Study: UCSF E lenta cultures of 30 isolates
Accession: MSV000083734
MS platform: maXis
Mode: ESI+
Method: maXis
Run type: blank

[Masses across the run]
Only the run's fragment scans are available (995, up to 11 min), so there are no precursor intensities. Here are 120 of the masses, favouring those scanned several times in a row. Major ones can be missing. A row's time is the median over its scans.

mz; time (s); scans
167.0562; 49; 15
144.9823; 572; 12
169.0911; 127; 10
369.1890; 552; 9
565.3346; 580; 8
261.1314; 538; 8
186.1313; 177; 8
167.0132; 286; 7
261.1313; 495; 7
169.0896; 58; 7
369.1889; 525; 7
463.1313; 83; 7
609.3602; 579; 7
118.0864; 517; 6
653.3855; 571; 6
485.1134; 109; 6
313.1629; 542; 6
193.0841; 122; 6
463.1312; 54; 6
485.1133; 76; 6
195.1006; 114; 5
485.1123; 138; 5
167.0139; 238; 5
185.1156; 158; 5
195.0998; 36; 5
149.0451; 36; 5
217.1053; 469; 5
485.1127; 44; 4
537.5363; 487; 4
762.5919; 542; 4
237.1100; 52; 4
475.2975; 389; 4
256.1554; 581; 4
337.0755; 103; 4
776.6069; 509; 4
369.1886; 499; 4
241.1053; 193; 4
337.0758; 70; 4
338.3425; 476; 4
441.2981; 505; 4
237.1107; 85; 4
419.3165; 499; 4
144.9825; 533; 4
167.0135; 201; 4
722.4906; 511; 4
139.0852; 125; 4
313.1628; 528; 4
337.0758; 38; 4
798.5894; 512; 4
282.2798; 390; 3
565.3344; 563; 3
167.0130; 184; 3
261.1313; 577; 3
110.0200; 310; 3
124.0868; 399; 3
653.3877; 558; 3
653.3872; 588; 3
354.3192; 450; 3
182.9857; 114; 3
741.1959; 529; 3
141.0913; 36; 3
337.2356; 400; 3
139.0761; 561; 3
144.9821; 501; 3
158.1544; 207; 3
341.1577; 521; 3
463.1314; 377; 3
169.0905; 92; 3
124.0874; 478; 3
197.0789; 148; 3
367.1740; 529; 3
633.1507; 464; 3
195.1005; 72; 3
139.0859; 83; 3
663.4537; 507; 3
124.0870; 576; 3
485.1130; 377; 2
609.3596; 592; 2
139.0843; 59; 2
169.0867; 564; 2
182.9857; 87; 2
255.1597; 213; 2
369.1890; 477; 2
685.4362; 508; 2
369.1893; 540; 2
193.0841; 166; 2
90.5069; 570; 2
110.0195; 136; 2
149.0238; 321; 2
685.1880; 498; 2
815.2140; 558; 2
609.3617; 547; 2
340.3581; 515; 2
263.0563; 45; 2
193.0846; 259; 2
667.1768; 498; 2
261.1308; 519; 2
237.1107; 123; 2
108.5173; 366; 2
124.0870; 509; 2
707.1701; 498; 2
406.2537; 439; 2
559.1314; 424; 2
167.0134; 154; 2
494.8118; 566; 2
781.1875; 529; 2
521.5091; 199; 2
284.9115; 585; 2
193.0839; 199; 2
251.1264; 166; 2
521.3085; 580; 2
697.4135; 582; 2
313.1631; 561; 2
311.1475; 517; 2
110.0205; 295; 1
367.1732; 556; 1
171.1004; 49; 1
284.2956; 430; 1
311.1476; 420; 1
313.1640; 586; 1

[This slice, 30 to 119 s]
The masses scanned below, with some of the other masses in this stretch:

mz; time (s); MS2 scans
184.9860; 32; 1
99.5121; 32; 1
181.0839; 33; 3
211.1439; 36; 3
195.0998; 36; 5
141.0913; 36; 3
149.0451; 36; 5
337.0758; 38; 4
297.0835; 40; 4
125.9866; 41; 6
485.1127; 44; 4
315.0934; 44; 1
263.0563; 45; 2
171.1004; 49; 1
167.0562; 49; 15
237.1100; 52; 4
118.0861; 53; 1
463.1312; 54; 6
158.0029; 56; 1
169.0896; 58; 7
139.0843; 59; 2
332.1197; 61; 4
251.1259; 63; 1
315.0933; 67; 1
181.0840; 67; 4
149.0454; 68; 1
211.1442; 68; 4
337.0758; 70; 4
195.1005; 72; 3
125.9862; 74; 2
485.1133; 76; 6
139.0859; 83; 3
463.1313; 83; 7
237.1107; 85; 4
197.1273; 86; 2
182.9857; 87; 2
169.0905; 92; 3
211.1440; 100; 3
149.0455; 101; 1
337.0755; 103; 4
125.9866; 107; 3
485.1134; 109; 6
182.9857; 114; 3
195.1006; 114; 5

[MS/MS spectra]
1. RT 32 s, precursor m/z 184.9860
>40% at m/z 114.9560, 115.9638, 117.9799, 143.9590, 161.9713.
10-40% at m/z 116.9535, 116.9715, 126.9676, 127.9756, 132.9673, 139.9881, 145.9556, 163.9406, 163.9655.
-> Likely inorganic or metal-containing ion. Confidence 0.80.

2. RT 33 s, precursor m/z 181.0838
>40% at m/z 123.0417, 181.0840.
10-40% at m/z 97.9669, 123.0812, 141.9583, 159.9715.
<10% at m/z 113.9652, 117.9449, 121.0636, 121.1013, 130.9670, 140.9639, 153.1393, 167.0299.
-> Tentative composition C8H14NaO3+.

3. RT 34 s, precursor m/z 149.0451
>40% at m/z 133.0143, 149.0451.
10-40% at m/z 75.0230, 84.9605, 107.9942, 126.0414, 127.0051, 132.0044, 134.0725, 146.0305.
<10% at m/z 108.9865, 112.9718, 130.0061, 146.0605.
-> Tentative composition C6H13S2+. This scan alone may not settle the call.

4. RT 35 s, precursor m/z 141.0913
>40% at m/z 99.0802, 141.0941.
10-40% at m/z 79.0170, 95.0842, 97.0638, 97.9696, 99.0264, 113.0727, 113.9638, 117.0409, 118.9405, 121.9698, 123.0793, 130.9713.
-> Precursor loses C2H2O to 99.0802.

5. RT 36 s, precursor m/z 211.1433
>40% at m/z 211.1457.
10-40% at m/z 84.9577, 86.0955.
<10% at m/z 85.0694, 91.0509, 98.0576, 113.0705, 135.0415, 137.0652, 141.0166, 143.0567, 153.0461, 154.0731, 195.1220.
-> Tentative composition C11H19N2O2+. This scan alone may not settle the call.

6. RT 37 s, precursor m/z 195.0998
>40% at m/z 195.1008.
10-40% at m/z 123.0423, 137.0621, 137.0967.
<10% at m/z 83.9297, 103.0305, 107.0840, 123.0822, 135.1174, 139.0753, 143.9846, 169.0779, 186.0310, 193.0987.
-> Tentative composition C9H16NaO3+.

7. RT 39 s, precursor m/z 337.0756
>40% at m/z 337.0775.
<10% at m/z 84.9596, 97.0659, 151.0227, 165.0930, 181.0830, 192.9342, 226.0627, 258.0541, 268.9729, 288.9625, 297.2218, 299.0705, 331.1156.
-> By mass alone: 97.0659 C6H9O+.

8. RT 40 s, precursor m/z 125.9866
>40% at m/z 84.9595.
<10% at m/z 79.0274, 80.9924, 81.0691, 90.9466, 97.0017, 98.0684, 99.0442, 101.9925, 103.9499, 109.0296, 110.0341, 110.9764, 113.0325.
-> Likely inorganic or metal-containing ion. This scan alone may not settle the call. Confidence 0.76.

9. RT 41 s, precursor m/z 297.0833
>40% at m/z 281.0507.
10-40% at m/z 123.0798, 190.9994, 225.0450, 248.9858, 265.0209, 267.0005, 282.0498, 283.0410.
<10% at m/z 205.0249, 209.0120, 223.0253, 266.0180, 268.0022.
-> Likely siloxane background ion. Confidence 0.61.

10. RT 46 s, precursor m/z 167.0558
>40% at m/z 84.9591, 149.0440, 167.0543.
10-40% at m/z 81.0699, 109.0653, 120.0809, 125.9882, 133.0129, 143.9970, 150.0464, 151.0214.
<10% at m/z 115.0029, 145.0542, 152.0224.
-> Precursor loses H2O to 149.0440.

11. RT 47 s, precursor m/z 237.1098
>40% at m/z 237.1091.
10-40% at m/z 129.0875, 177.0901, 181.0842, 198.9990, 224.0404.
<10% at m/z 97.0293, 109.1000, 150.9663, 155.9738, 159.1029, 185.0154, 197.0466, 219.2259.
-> By mass alone: 159.1029 C8H15O3+, 97.0293 C5H5O2+.

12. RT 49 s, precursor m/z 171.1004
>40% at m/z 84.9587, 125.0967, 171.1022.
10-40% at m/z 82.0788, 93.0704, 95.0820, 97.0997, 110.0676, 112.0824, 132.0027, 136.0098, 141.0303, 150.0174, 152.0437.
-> Precursor loses C2H2O3 to 97.0997. By mass alone: 125.0967 C8H13O+, 93.0704 C7H9+.

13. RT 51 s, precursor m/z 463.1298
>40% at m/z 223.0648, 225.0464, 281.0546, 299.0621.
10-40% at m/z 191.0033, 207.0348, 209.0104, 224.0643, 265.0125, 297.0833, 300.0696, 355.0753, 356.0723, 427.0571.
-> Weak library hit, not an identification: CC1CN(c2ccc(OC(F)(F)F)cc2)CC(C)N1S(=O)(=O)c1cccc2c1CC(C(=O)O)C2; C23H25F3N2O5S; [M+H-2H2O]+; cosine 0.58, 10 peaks.

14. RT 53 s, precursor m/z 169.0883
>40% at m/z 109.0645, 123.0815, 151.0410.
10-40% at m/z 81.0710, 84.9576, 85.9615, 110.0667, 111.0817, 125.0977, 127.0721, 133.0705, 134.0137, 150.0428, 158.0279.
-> Precursor loses CO2 to 125.0977, CH2O2 to 123.0815. By mass alone: 123.0815 C8H11O+, 111.0817 C7H11O+, 81.0710 C6H9+.

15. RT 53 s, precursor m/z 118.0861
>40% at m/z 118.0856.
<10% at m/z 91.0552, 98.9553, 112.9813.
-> Tentative composition C5H12NO2+.

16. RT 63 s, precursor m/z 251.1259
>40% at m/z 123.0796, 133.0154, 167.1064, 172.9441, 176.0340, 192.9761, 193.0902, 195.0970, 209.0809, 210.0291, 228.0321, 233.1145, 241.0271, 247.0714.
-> Precursor loses H2O to 233.1145.

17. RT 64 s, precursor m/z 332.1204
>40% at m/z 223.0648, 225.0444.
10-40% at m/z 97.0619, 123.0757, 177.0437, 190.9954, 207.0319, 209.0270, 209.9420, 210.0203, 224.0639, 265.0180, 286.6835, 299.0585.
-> Likely siloxane background ion. This scan alone may not settle the call. Confidence 0.93.

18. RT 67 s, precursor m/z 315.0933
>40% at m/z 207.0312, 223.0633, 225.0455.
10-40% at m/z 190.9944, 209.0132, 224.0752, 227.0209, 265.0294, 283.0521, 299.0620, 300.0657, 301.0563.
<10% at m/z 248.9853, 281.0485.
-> Likely siloxane background ion. This scan alone may not settle the call. Confidence 0.93.

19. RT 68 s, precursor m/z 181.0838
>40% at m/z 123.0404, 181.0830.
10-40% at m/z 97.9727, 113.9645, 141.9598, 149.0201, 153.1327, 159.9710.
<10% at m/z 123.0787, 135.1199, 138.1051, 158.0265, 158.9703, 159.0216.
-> Tentative composition C8H14NaO3+. The call may need more than this one scan.

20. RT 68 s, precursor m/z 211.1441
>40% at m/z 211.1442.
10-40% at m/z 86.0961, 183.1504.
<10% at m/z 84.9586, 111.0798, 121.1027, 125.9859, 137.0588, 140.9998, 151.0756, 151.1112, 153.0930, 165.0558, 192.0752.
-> Tentative composition C11H19N2O2+.

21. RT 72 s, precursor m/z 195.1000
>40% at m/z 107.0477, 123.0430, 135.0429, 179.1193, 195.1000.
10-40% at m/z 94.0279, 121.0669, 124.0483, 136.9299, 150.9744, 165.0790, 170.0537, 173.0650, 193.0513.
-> No confident match or formula.

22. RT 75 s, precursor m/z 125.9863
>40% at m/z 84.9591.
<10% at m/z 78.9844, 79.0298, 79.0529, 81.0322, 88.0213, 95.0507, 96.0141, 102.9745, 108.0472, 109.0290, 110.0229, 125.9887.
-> Reads as calcium adduct ion (CaC3H4NO2+). Confidence 0.65.

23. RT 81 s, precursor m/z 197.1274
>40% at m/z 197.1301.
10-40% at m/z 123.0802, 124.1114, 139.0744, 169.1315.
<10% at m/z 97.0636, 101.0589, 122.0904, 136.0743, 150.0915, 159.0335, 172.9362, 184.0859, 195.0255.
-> Tentative composition C10H17N2O2+. This scan alone may not settle the call.

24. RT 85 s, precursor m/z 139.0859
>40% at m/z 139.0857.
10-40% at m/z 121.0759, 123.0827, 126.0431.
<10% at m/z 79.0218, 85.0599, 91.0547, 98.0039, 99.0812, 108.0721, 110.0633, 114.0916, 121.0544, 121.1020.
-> Tentative composition C7H11N2O+. This scan alone may not settle the call.

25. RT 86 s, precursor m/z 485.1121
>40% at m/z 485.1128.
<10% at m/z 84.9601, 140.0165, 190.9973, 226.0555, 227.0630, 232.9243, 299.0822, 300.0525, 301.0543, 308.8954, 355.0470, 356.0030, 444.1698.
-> Tentative composition C23H21F3N2NaO3S+. This ion alone may not settle the call. Confidence 0.80.
Fragment ions: m/z 485.1128 C23H21F3N2NaO3S+ (precursor); m/z 356.0030 C15H7F2N2NaO3S+•; m/z 301.0543 C17H8F2N2Na+

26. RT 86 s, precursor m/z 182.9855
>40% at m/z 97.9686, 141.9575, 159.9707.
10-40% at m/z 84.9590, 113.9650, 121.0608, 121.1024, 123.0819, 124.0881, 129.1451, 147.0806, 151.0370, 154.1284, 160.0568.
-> Likely inorganic or metal-containing ion. This scan alone may not settle the call. Confidence 0.78.

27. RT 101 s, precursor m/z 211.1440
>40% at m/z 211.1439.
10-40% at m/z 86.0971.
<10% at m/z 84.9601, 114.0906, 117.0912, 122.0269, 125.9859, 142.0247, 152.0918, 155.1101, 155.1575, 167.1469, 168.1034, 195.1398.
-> Tentative composition C11H19N2O2+.

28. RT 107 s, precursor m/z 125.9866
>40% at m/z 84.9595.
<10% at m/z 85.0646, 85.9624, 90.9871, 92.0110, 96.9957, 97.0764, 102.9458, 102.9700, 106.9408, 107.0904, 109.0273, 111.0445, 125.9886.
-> Reads as calcium adduct ion (CaC3H4NO2+). Confidence 0.65.

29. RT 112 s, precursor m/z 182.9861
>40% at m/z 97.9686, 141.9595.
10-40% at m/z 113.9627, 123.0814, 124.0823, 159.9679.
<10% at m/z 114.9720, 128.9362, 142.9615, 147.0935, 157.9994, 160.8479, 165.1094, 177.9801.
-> Reads as iron adduct ion (FeC5H7N2O2+). Confidence 0.70.

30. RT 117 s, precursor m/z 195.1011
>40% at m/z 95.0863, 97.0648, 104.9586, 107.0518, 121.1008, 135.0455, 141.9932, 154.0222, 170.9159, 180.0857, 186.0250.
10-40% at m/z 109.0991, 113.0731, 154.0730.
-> Precursor loses C2H2O3 to 121.1008. By mass alone: 121.1008 C9H13+, 95.0863 C7H11+.

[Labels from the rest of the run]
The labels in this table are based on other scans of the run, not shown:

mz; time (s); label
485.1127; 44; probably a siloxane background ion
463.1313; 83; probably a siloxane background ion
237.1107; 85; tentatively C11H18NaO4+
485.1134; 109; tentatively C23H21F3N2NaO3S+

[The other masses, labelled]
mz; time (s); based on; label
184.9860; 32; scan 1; probably an inorganic or metal-containing ion
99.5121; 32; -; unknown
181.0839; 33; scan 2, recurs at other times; tentatively C8H14NaO3+ (perhaps background, or a peak's tail)
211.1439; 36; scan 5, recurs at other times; tentatively C11H19N2O2+ (perhaps background, or a peak's tail)
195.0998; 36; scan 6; tentatively C9H16NaO3+
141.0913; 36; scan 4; unknown
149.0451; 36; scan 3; tentatively C6H13S2+
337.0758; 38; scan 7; unknown
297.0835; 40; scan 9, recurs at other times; probably a siloxane background ion (perhaps background, or a peak's tail)
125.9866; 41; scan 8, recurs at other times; probably an inorganic or metal-containing ion (perhaps background, or a peak's tail)
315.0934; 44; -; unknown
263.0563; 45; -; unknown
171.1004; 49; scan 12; unknown
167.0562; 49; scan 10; unknown
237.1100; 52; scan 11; unknown
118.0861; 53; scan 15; tentatively C5H12NO2+
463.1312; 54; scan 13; unknown
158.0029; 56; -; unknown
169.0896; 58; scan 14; unknown
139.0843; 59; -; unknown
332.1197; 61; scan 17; probably a siloxane background ion
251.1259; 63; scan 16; unknown
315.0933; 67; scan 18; probably a siloxane background ion
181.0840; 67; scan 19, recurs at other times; tentatively C8H14NaO3+ (perhaps background, or a peak's tail)
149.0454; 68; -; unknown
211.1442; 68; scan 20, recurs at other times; tentatively C11H19N2O2+ (perhaps background, or a peak's tail)
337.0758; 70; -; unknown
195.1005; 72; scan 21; unknown
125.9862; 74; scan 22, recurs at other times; probably a calcium adduct ion (perhaps background, or a peak's tail)
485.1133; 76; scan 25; tentatively C23H21F3N2NaO3S+
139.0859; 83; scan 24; tentatively C7H11N2O+
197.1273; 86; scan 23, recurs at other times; tentatively C10H17N2O2+ (perhaps background, or a peak's tail)
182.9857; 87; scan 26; probably an inorganic or metal-containing ion
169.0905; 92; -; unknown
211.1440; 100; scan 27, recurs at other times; tentatively C11H19N2O2+ (perhaps background, or a peak's tail)
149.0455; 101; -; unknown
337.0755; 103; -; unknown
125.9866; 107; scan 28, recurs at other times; probably a calcium adduct ion (perhaps background, or a peak's tail)
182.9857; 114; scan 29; probably an iron adduct ion
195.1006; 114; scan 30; unknown